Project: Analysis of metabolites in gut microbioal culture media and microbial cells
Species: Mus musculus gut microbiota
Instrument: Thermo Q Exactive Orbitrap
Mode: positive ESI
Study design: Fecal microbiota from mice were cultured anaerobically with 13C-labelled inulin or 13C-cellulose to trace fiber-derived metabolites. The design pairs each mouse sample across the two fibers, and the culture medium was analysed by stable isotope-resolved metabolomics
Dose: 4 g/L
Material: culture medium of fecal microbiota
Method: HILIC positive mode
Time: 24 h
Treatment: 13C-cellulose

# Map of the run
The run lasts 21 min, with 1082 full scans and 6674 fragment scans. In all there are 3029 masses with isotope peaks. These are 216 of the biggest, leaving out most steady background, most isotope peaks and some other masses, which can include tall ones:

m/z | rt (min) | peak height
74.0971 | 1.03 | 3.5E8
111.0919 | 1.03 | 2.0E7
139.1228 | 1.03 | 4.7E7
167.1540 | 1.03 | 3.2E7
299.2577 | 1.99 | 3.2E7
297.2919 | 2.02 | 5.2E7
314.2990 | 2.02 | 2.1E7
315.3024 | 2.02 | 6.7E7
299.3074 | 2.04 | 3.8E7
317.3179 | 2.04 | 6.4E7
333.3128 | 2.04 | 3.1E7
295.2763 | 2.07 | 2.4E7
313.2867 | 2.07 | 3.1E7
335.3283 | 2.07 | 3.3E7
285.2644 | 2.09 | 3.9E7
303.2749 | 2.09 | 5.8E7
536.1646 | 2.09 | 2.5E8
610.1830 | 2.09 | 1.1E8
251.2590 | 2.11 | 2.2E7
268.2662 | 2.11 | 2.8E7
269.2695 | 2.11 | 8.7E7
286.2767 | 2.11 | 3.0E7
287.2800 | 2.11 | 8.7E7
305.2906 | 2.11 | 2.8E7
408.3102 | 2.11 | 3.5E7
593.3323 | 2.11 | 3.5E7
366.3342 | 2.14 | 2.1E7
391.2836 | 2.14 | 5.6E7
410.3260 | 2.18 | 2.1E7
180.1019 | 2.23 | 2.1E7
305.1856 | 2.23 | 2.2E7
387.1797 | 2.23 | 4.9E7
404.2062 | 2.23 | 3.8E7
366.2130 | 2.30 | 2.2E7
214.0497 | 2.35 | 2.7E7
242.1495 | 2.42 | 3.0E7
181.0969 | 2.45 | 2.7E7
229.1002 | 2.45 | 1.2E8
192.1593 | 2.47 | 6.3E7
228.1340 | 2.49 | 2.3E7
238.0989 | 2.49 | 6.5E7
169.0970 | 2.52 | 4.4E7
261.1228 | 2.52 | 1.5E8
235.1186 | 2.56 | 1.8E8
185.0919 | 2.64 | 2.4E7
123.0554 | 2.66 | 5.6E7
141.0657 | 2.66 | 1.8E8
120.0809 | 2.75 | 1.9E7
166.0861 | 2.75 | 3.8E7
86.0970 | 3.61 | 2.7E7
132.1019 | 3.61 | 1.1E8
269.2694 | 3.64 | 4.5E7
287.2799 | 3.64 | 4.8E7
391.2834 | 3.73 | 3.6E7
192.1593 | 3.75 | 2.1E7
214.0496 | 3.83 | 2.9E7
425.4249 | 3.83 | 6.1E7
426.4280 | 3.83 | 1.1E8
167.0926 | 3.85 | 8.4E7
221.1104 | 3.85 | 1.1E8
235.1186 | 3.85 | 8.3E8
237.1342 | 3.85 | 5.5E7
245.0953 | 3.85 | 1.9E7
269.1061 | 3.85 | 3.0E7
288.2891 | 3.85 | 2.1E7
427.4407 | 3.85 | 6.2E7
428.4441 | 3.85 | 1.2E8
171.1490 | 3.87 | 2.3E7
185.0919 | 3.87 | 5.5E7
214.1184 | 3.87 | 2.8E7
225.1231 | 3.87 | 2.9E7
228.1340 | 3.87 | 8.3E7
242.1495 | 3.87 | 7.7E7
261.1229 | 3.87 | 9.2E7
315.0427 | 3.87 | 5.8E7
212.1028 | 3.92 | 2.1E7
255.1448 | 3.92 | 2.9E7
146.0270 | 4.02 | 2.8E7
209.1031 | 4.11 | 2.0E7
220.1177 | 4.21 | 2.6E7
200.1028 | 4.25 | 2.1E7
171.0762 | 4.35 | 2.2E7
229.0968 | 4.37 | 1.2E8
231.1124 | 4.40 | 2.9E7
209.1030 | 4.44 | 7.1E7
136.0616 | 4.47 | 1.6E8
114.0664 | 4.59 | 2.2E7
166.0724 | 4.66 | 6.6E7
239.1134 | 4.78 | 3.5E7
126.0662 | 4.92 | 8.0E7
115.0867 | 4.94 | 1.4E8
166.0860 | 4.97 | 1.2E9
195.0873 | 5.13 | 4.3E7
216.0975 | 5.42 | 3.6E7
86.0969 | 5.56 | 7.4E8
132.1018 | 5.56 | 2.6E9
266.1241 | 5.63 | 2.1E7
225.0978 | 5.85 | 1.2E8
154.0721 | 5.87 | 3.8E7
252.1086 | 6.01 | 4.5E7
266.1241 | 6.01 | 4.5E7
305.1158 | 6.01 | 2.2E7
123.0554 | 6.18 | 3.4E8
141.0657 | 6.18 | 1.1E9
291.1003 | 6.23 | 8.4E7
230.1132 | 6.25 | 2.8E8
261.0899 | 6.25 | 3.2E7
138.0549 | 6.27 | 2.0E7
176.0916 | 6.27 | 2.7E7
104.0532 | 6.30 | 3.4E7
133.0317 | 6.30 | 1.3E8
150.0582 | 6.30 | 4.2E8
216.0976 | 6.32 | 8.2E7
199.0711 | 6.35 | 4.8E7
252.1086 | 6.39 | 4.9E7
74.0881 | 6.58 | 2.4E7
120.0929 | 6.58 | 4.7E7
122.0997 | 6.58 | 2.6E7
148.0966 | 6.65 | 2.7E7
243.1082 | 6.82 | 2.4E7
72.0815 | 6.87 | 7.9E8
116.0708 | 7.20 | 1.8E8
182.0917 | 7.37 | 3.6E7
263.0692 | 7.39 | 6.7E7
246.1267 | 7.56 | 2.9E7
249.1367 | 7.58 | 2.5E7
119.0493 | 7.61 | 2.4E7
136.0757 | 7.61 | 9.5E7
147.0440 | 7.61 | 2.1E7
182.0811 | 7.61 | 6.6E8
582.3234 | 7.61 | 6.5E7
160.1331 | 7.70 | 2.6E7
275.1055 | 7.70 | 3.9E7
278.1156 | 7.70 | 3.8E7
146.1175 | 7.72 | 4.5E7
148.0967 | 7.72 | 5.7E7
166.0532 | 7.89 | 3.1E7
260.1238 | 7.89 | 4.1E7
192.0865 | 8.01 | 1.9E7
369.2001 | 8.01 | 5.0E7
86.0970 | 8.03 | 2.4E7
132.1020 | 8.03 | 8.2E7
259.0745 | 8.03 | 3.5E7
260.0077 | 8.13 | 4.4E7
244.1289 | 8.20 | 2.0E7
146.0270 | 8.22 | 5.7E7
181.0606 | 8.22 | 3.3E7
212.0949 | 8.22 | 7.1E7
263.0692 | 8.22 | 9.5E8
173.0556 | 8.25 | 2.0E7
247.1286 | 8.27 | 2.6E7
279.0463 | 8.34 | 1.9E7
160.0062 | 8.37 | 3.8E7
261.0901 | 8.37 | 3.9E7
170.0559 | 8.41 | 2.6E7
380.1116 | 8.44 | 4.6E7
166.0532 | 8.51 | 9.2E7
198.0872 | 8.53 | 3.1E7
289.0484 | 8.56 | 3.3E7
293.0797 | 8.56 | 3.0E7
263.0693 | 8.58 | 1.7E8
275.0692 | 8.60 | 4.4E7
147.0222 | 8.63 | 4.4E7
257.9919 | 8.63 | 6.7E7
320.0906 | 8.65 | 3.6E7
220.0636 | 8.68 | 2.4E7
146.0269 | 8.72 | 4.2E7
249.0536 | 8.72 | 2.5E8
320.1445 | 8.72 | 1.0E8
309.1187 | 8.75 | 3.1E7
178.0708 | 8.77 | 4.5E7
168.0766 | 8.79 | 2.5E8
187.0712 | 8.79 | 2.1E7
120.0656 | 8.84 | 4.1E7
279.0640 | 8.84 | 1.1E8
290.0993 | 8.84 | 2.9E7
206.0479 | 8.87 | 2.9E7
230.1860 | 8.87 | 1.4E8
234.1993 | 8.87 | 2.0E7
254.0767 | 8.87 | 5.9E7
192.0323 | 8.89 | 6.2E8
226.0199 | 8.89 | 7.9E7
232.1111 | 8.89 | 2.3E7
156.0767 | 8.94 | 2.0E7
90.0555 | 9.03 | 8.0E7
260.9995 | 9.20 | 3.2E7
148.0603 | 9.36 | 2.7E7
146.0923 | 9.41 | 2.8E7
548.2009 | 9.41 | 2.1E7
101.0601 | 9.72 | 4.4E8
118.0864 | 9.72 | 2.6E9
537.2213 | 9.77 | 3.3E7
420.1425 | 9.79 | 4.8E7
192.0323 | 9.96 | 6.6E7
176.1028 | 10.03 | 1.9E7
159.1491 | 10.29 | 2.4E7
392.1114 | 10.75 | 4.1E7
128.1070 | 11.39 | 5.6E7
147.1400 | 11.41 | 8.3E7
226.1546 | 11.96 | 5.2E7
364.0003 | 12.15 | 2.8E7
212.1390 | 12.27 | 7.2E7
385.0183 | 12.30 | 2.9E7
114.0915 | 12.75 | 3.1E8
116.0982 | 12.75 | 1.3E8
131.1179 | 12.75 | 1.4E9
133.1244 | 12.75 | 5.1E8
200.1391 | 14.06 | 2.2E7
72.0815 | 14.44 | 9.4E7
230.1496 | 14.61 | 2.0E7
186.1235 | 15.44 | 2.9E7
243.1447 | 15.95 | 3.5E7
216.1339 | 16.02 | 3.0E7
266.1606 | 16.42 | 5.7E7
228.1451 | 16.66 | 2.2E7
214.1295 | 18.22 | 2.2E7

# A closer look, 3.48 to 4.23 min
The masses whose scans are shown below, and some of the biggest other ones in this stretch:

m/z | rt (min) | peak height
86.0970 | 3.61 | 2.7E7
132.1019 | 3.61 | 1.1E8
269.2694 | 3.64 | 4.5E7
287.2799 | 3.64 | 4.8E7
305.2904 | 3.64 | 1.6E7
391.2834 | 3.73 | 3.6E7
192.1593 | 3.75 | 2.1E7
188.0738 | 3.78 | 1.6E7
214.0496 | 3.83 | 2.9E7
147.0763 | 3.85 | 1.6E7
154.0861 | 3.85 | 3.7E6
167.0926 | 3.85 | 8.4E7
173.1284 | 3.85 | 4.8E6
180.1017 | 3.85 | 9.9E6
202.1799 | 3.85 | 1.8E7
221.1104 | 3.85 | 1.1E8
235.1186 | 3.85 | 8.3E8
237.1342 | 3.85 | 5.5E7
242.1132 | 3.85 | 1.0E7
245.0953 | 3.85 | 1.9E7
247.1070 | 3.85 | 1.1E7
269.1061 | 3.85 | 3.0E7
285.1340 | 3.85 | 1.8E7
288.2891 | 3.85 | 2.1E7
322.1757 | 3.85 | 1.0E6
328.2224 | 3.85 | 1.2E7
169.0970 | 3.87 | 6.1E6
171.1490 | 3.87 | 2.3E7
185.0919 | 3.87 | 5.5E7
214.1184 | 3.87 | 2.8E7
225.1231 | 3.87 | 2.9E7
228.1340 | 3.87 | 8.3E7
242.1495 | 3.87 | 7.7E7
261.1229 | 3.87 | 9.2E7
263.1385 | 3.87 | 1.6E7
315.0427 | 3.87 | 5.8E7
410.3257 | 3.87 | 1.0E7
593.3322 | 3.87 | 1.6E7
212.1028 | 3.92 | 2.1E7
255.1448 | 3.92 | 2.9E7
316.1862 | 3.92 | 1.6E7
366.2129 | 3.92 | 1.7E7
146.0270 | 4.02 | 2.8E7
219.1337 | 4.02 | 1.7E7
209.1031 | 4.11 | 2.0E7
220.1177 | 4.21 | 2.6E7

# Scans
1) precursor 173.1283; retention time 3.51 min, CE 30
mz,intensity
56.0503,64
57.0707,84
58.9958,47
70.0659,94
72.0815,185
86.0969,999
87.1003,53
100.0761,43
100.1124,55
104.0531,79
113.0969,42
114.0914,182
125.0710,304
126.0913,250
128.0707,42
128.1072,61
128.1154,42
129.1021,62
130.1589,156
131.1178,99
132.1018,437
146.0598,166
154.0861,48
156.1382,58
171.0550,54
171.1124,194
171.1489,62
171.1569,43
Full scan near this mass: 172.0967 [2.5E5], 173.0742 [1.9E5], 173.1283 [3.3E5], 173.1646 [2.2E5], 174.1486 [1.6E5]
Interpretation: Ion formula C8H17N2O2+; adduct and structure open.
Peaks: 132.1018 = C6H14NO2+ loss of C2H3N | 131.1178 = C6H15N2O+ loss of C2H2O | 129.1021 = C6H13N2O+ loss of C2H4O | 128.1072 = C7H14NO+ loss of CH3NO | 128.0707 = C6H10NO2+ loss of C2H7N | 126.0913 = C7H12NO+ loss of CH5NO | 125.0710 = C6H9N2O+ | 114.0914 = C6H12NO+ loss of C2H5NO | 113.0969 = C7H13O+ loss of CH4N2O | 100.1124 = C6H14N+ loss of C2H3NO2 | 100.0761 = C5H10NO+ loss of C3H7NO | 86.0969 = C5H12N+ loss of C3H5NO2 | 72.0815 = C4H10N+ loss of C4H7NO2 | 70.0659 = C4H8N+ loss of C4H9NO2 | 57.0707 = C4H9+ loss of C4H8N2O2 | 56.0503 = C3H6N+ loss of C5H11NO2

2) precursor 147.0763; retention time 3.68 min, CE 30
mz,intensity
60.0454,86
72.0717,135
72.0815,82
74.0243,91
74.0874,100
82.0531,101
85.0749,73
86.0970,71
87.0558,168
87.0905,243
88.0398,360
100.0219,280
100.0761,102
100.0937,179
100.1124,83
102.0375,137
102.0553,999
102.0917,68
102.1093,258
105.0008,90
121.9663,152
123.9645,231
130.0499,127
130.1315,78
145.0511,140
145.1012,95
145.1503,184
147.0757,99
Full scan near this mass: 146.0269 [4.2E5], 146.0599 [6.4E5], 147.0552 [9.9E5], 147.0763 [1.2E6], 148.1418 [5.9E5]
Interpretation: Likely formula C5H10N2O3 ([M+H]+, ion C5H11N2O3+). The spectrum may be mixed.

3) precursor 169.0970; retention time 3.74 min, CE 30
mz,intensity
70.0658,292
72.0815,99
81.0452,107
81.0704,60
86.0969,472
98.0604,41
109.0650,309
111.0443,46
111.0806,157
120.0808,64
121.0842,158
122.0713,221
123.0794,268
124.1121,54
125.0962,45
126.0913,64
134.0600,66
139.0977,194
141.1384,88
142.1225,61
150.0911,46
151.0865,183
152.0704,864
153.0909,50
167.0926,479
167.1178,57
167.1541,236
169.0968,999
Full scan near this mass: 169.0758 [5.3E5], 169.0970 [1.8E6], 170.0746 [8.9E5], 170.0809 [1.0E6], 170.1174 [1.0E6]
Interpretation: Likely formula C8H12N2O2 ([M+H]+, ion C8H13N2O2+). The spectrum may be mixed.
Peaks: 169.0968 = C8H13N2O2+ (precursor) | 152.0704 = C8H10NO2+ loss of NH3 | 151.0865 = C8H11N2O+ loss of H2O | 134.0600 = C8H8NO+ loss of H2O + NH3 | 126.0913 = C7H12NO+ loss of HNCO | 111.0806 = C7H11O+ loss of CH2N2O | 111.0443 = C6H7O2+ loss of C2H6N2 | 109.0650 = C7H9O+ loss of CH4N2O | 98.0604 = C5H8NO+ loss of C3H5NO | 86.0969 = C5H12N+ loss of C3HNO2 | 81.0704 = C6H9+ loss of C2H4N2O2 | 81.0452 = C4H5N2+ loss of C4H8O2 | 72.0815 = C4H10N+ loss of C4H3NO2 | 70.0658 = C4H8N+ loss of C4H5NO2
Possible structures for C8H12N2O2 [M+H]+ (probability): Cyclo(-Ala-Pro), CC1N=C(O)C2CCCN2C1=O: 18% | N-prop-2-enoylpyrrolidine-2-carboxamide, C=CC(=O)NC(=O)C1CCCN1: 17% | not listed: 65%

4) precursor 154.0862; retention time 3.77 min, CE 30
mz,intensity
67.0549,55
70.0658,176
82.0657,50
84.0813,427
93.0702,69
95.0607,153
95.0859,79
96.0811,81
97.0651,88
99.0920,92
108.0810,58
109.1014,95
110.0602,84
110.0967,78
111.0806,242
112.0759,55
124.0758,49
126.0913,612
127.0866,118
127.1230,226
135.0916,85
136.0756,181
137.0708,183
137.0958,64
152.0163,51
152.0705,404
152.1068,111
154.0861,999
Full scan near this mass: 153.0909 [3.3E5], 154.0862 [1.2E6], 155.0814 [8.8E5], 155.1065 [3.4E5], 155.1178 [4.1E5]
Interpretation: Ion formula C8H12NO2+; adduct and structure open.
Peaks: 154.0861 = C8H12NO2+ (precursor) | 136.0756 = C8H10NO+ loss of H2O | 126.0913 = C7H12NO+ loss of CO | 124.0758 = C7H10NO+ loss of CH2O | 112.0759 = C6H10NO+ loss of C2H2O | 111.0806 = C7H11O+ loss of HNCO | 110.0967 = C7H12N+ loss of CO2 | 110.0602 = C6H8NO+ loss of C2H4O | 108.0810 = C7H10N+ loss of CH2O2 | 97.0651 = C6H9O+ loss of C2H3NO | 96.0811 = C6H10N+ loss of C2H2O2 | 95.0859 = C7H11+ loss of CHNO2 | 93.0702 = C7H9+ loss of CH3NO2 | 84.0813 = C5H10N+ loss of C3H2O2 | 82.0657 = C5H8N+ loss of C3H4O2 | 70.0658 = C4H8N+ loss of C4H4O2 | 67.0549 = C5H7+ loss of C3H5NO2

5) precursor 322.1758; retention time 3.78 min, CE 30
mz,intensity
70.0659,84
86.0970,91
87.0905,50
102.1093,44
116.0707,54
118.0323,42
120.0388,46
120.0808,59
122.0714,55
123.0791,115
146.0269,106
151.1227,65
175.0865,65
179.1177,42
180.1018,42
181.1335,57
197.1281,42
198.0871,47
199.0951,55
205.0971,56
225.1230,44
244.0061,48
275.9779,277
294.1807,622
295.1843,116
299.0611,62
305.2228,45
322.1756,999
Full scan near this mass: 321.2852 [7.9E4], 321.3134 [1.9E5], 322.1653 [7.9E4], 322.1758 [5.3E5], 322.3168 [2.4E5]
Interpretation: Best ion formula, uncertain: C16H24N3O4+. This spectrum alone may not be enough to confirm it.
Peaks: 322.1756 = C16H24N3O4+ (precursor) | 294.1807 = C15H24N3O3+ loss of CO | 225.1230 = C11H17N2O3+ loss of C5H7NO | 205.0971 = C11H13N2O2+ loss of C5H11NO2 | 198.0871 = C8H12N3O3+ loss of C8H12O | 197.1281 = C10H17N2O2+ loss of C6H7NO2 | 181.1335 = C10H17N2O+ loss of C6H7NO3 | 180.1018 = C10H14NO2+ loss of C6H10N2O2 | 179.1177 = C10H15N2O+ loss of C6H9NO3 | 175.0865 = C10H11N2O+ loss of C6H13NO3 | 151.1227 = C9H15N2+ loss of C7H9NO4 | 123.0791 = C6H9N3+• | 122.0714 = C6H8N3+ | 120.0808 = C8H10N+ | 116.0707 = C5H10NO2+ | 86.0970 = C5H12N+ | 70.0659 = C4H8N+

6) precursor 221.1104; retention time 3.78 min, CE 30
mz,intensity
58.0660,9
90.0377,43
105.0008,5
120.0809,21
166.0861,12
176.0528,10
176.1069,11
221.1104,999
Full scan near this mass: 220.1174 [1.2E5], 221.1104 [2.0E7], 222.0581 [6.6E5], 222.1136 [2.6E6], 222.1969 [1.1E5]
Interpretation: Likely Xylazine, Cc1cccc(C)c1NC1=NCCCS1 (C12H16N2S, [M+H]+).
Peaks: 221.1104 = C12H17N2S+ (precursor) | 176.0528 = C10H10NS+ loss of C2H7N | 120.0809 = C8H10N+ (*Nc1c(C)cccc1C) | 90.0377 = C3H8NS+ loss of C9H9N | 58.0660 = C3H8N+ loss of C9H9NS
Possible structures for C12H16N2S [M+H]+ (probability): Xylazine, Cc1cccc(C)c1NC1=NCCCS1: 89% | not listed: 11%

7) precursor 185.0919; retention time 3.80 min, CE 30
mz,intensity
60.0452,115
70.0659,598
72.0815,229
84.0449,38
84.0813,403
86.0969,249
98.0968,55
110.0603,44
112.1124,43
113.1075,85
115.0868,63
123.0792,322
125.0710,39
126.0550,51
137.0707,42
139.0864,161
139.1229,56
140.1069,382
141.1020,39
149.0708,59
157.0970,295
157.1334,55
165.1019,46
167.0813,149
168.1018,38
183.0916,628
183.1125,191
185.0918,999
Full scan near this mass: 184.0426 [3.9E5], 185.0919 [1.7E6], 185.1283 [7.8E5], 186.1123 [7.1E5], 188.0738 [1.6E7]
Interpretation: Ion formula C8H13N2O3+; adduct and structure open.
Peaks: 185.0918 = C8H13N2O3+ (precursor) | 167.0813 = C8H11N2O2+ loss of H2O | 157.0970 = C7H13N2O2+ loss of CO | 149.0708 = C8H9N2O+ loss of 2 H2O | 141.1020 = C7H13N2O+ loss of CO2 | 139.0864 = C7H11N2O+ loss of CH2O2 | 137.0707 = C7H9N2O+ loss of CH4O2 | 126.0550 = C6H8NO2+ loss of C2H5NO | 125.0710 = C6H9N2O+ loss of C2H4O2 | 115.0868 = C5H11N2O+ loss of C3H2O2 | 113.1075 = C6H13N2+ loss of C2O3 | 110.0603 = C6H8NO+ loss of C2H5NO2 | 98.0968 = C6H12N+ loss of C2HNO3 | 86.0969 = C5H12N+ loss of C3HNO3 | 84.0813 = C5H10N+ loss of C3H3NO3 | 84.0449 = C4H6NO+ loss of C4H7NO2 | 72.0815 = C4H10N+ loss of C4H3NO3 | 70.0659 = C4H8N+ loss of C4H5NO3 | 60.0452 = C2H6NO+ loss of C6H7NO2

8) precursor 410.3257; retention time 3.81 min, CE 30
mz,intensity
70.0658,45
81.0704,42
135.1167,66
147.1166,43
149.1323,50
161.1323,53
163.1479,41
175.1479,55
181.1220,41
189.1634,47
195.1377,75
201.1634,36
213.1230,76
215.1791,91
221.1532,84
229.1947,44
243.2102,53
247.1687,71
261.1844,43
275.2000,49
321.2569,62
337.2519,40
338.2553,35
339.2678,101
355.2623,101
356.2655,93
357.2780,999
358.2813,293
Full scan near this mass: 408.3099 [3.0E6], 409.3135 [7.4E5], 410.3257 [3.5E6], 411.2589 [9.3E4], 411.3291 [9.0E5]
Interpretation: [M+NH4]+ of C24H40O4; probably ChenoDeoxyCholic acid, CC(CCC(=O)O)C1CCC2C3C(O)CC4CC(O)CCC4(C)C3CCC12C or a near isomer. Class: Steroids and steroid derivatives.
Peaks: 357.2780 = C24H37O2+ loss of 2 H2O + NH3 | 339.2678 = C24H35O+ | 321.2569 = C24H33+ | 221.1532 = C14H21O2+ loss of C10H23NO2 | 215.1791 = C16H23+ | 195.1377 = C12H19O2+ | 189.1634 = C14H21+ | 181.1220 = C11H17O2+ | 175.1479 = C13H19+ | 163.1479 = C12H19+ | 161.1323 = C12H17+ | 149.1323 = C11H17+ | 147.1166 = C11H15+ | 135.1167 = C10H15+ | 81.0704 = C6H9+

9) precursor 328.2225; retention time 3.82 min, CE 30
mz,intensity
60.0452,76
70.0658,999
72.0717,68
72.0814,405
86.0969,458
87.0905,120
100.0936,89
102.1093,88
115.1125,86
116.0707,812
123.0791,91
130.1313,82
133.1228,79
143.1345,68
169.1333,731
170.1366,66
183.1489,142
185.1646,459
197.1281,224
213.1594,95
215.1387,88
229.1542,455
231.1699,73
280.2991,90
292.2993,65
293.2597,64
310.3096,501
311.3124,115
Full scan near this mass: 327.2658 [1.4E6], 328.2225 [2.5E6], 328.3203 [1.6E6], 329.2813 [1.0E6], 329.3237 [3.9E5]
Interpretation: Tentatively Ile-Val-Pro, CCC(C)C(N)C(=O)NC(C(=O)N1CCCC1C(=O)O)C(C)C or a related isomer (C16H29N3O4, [M+H]+).
Peaks: 231.1699 = C11H23N2O3+ loss of C5H7NO | 229.1542 = C11H21N2O3+ loss of C5H9NO | 215.1387 = C10H19N2O3+ loss of C6H11NO | 213.1594 = C11H21N2O2+ loss of C5H9NO2 | 197.1281 = C10H17N2O2+ loss of C6H13NO2 | 185.1646 = C10H21N2O+ loss of C6H9NO3 | 183.1489 = C10H19N2O+ loss of C6H11NO3 | 169.1333 = C9H17N2O+ loss of C7H13NO3 | 133.1228 = C7H17O2+ loss of C9H13N3O2 | 116.0707 = C5H10NO2+ | 115.1125 = C7H15O+ | 86.0969 = C5H12N+ | 72.0814 = C4H10N+ | 70.0658 = C4H8N+ | 60.0452 = C2H6NO+

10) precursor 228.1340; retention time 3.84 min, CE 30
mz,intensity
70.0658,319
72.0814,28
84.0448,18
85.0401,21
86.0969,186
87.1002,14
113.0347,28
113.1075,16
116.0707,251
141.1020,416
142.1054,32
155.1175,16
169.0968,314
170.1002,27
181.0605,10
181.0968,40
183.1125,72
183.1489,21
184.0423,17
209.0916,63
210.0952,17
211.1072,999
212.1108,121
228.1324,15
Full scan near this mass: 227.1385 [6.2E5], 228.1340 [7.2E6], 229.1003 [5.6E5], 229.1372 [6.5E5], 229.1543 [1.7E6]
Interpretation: Ion formula C10H18N3O3+; adduct and structure open. Class: Carboxylic acids and derivatives.
Peaks: 228.1324 = C10H18N3O3+ (precursor) | 211.1072 = C10H15N2O3+ loss of NH3 | 183.1125 = C9H15N2O2+ loss of CH3NO | 169.0968 = C8H13N2O2+ loss of C2H5NO | 141.1020 = C7H13N2O+ loss of C3H5NO2 | 116.0707 = C5H10NO2+ loss of C5H8N2O | 86.0969 = C5H12N+ loss of C5H6N2O3 | 70.0658 = C4H8N+ loss of C6H10N2O3

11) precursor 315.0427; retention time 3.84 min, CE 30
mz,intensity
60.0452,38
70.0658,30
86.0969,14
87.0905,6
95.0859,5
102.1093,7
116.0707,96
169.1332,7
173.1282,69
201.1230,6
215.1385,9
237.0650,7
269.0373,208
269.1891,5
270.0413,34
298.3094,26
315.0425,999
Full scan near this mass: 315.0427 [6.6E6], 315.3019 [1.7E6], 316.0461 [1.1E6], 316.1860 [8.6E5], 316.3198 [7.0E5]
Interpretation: Losses from the precursor: CH2O2 to 269.0373. Fragments with one fitting formula: 86.0969 C5H12N+, 70.0658 C4H8N+, 60.0452 C2H6NO+. No confident formula. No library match.

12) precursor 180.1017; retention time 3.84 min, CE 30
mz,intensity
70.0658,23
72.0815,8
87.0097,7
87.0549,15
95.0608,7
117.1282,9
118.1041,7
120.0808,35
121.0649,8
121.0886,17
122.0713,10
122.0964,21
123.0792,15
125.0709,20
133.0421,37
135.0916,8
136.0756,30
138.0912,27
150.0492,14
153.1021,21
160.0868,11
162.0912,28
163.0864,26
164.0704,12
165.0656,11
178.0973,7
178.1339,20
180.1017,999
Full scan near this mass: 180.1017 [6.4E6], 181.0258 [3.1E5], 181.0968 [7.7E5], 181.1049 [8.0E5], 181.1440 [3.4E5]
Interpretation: Likely formula C10H13NO2 ([M+H]+, ion C10H14NO2+).

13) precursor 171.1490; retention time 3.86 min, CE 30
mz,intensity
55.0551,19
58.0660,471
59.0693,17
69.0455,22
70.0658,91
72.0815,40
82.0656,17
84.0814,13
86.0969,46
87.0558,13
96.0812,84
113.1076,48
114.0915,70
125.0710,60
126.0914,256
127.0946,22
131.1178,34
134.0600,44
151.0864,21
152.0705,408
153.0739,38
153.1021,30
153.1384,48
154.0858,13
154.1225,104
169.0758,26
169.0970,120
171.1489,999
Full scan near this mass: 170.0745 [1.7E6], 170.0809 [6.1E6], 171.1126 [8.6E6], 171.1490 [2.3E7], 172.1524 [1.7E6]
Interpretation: Best ion formula, uncertain: C9H19N2O+.
Peaks: 171.1489 = C9H19N2O+ (precursor) | 154.1225 = C9H16NO+ loss of NH3 | 153.1384 = C9H17N2+ loss of H2O | 131.1178 = C6H15N2O+ loss of C3H4 | 126.0914 = C7H12NO+ loss of C2H7N | 114.0915 = C6H12NO+ loss of C3H7N | 113.1076 = C6H13N2+ loss of C3H6O | 96.0812 = C6H10N+ loss of C3H9NO | 86.0969 = C5H12N+ loss of C4H7NO | 72.0815 = C4H10N+ loss of C5H9NO | 70.0658 = C4H8N+ loss of C5H11NO | 69.0455 = C3H5N2+ loss of C6H14O | 58.0660 = C3H8N+ loss of C6H11NO | 55.0551 = C4H7+ loss of C5H12N2O

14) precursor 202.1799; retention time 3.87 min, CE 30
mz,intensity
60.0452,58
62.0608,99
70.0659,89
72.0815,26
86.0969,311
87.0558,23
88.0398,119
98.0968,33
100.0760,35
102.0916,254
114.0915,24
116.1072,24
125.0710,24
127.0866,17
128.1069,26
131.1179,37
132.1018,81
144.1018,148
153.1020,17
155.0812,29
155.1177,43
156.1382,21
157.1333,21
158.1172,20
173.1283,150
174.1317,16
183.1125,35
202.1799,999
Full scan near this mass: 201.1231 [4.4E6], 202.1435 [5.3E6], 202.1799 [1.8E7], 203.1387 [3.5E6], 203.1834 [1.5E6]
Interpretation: Likely formula C11H23NO2 ([M+H]+, ion C11H24NO2+).
Peaks: 202.1799 = C11H24NO2+ (precursor) | 158.1172 = C8H16NO2+ loss of C3H8 | 156.1382 = C9H18NO+ loss of C2H6O | 144.1018 = C7H14NO2+ loss of C4H10 | 132.1018 = C6H14NO2+ loss of C5H10 | 128.1069 = C7H14NO+ loss of C4H10O | 116.1072 = C6H14NO+ loss of C5H10O | 114.0915 = C6H12NO+ loss of C5H12O | 102.0916 = C5H12NO+ loss of C6H12O | 100.0760 = C5H10NO+ loss of C6H14O | 98.0968 = C6H12N+ loss of C5H12O2 | 88.0398 = C3H6NO2+ loss of C8H18 | 86.0969 = C5H12N+ loss of C6H12O2 | 72.0815 = C4H10N+ loss of C7H14O2 | 70.0659 = C4H8N+ loss of C7H16O2 | 62.0608 = C2H8NO+ loss of C9H16O | 60.0452 = C2H6NO+ loss of C9H18O

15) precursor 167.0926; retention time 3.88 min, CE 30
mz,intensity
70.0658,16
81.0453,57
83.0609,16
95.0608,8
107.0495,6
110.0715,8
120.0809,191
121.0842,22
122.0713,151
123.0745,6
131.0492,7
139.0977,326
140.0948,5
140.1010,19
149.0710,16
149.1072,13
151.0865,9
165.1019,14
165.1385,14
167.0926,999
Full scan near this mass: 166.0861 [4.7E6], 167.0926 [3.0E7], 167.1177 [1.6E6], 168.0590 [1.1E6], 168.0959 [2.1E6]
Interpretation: Likely formula C7H10N4O ([M+H]+, ion C7H11N4O+).
Peaks: 167.0926 = C7H11N4O+ (precursor) | 139.0977 = C6H11N4+ loss of CO | 122.0713 = C6H8N3+ loss of CH3NO | 83.0609 = C4H7N2+ loss of C3H4N2O | 81.0453 = C4H5N2+ loss of C3H6N2O | 70.0658 = C4H8N+ loss of C3H3N3O
Possible structures for C7H10N4O [M+H]+ (probability): 4-amino-5-formamidomethyl-2-methylpyrimidine, Cc1ncc(CNC=O)c(N)n1: 30% | not listed: 70%

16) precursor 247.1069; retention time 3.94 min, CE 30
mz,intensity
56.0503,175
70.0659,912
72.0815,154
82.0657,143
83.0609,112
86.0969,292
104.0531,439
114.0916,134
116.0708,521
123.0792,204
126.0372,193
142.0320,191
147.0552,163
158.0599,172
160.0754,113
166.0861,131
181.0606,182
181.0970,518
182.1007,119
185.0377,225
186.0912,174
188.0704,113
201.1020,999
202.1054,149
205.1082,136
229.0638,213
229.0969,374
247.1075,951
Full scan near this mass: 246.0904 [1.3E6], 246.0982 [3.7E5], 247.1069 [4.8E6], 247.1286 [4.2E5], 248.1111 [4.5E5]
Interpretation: Best ion formula, uncertain: C13H15N2O3+.
Peaks: 247.1075 = C13H15N2O3+ (precursor) | 229.0969 = C13H13N2O2+ loss of H2O | 201.1020 = C12H13N2O+ loss of CH2O2 | 188.0704 = C11H10NO2+ loss of C2H5NO | 186.0912 = C12H12NO+ loss of CH3NO2 | 181.0970 = C9H13N2O2+ loss of C4H2O | 181.0606 = C8H9N2O3+ loss of C5H6 | 166.0861 = C9H12NO2+ loss of C4H3NO | 160.0754 = C10H10NO+ loss of C3H5NO2 | 158.0599 = C10H8NO+ loss of C3H7NO2 | 147.0552 = C8H7N2O+ loss of C5H8O2 | 116.0708 = C5H10NO2+ loss of C8H5NO | 83.0609 = C4H7N2+ loss of C9H8O3 | 82.0657 = C5H8N+ loss of C8H7NO3 | 72.0815 = C4H10N+ loss of C9H5NO3 | 70.0659 = C4H8N+ loss of C9H7NO3 | 56.0503 = C3H6N+ loss of C10H9NO3

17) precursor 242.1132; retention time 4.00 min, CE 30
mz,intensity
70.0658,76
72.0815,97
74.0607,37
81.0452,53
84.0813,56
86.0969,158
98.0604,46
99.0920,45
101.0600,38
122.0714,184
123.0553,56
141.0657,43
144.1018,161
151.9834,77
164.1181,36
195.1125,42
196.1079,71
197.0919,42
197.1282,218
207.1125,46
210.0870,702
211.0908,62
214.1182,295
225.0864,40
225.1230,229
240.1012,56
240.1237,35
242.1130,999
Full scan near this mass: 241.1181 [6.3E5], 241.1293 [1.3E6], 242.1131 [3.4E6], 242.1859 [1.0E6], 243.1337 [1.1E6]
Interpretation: Likely formula C10H15N3O4 ([M+H]+, ion C10H16N3O4+).
Peaks: 242.1130 = C10H16N3O4+ (precursor) | 225.0864 = C10H13N2O4+ loss of NH3 | 214.1182 = C9H16N3O3+ loss of CO | 210.0870 = C9H12N3O3+ loss of CH4O | 197.0919 = C9H13N2O3+ loss of CH3NO | 196.1079 = C9H14N3O2+ loss of CH2O2 | 164.1181 = C9H14N3+ loss of CH2O4 | 144.1018 = C7H14NO2+ loss of C3H2N2O2 | 141.0657 = C6H9N2O2+ loss of C4H7NO2 | 123.0553 = C6H7N2O+ loss of C4H9NO3 | 122.0714 = C6H8N3+ loss of C4H8O4 | 101.0600 = C5H9O2+ loss of C5H7N3O2 | 99.0920 = C5H11N2+ loss of C5H5NO4 | 98.0604 = C5H8NO+ loss of C5H8N2O3 | 86.0969 = C5H12N+ loss of C5H4N2O4 | 84.0813 = C5H10N+ loss of C5H6N2O4 | 81.0452 = C4H5N2+ loss of C6H11NO4 | 74.0607 = C3H8NO+ loss of C7H8N2O3 | 72.0815 = C4H10N+ loss of C6H6N2O4 | 70.0658 = C4H8N+ loss of C6H8N2O4

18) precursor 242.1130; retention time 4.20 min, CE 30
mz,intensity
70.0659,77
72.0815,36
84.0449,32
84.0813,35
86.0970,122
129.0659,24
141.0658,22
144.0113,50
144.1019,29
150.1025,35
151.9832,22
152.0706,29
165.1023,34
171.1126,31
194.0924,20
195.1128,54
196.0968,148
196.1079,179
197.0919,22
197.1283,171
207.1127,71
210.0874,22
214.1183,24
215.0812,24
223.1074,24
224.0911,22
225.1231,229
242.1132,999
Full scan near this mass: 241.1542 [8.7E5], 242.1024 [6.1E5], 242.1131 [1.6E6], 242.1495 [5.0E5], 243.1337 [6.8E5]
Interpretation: Best ion formula, uncertain: C10H16N3O4+. A better scan would help confirm this.

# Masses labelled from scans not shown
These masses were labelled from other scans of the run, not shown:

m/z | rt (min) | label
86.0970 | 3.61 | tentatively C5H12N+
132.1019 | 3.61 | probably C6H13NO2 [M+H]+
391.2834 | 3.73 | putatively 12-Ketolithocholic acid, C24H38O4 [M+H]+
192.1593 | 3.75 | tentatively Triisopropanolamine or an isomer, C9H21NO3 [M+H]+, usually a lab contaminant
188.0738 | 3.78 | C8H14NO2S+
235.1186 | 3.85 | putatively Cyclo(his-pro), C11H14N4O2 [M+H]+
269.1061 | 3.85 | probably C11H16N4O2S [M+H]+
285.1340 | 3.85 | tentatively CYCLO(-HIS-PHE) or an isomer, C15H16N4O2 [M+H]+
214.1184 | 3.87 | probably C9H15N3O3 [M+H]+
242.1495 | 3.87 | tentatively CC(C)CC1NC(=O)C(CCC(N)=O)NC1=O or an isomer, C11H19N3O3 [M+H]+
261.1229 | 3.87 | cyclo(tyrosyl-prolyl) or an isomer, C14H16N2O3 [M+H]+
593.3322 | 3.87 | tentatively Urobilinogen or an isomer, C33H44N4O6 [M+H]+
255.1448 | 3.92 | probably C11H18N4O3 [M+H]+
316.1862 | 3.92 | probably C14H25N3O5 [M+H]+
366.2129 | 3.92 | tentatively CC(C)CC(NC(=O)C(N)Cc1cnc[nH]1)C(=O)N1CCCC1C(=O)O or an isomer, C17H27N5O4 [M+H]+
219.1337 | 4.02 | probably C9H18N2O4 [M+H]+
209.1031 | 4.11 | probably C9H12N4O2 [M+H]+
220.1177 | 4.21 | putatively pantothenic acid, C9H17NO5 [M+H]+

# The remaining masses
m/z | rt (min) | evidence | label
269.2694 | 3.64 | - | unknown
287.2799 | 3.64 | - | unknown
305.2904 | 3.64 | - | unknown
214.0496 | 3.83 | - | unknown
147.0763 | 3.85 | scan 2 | probably C5H10N2O3 [M+H]+ (the spectrum may be mixed)
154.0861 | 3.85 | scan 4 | C8H12NO2+
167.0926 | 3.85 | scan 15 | probably C7H10N4O [M+H]+
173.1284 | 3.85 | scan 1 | C8H17N2O2+
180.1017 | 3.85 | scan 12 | probably C10H13NO2 [M+H]+
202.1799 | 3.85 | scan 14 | probably C11H23NO2 [M+H]+
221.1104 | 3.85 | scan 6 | likely Xylazine, C12H16N2S [M+H]+
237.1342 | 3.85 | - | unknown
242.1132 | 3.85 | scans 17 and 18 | probably C10H15N3O4 [M+H]+
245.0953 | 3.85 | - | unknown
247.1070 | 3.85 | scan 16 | tentatively C13H15N2O3+
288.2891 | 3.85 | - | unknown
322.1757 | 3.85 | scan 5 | tentatively C16H24N3O4+
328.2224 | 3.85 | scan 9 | tentatively Ile-Val-Pro or an isomer, C16H29N3O4 [M+H]+
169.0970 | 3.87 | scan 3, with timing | C8H13N2O2+, probably an in-source fragment of the molecule that gives 228.1340 (C10H18N3O3+)
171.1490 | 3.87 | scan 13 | tentatively C9H19N2O+
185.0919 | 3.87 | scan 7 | C8H13N2O3+
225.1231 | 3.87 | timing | probably [M+H-NH3]+ of the molecule that gives 242.1495 (tentatively CC(C)CC1NC(=O)C(CCC(N)=O)NC1=O or an isomer)
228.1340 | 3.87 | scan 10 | C10H18N3O3+
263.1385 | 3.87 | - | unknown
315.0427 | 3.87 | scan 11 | unknown
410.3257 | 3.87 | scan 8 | likely ChenoDeoxyCholic acid or an isomer, C24H40O4 [M+NH4]+
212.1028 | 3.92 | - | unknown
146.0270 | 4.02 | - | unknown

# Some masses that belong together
- At 3.87 min, 2 masses probably come from one molecule, tentatively CC(C)CC1NC(=O)C(CCC(N)=O)NC1=O or an isomer (C11H19N3O3): 242.1495 [M+H]+ and 225.1231 [M+H-NH3]+.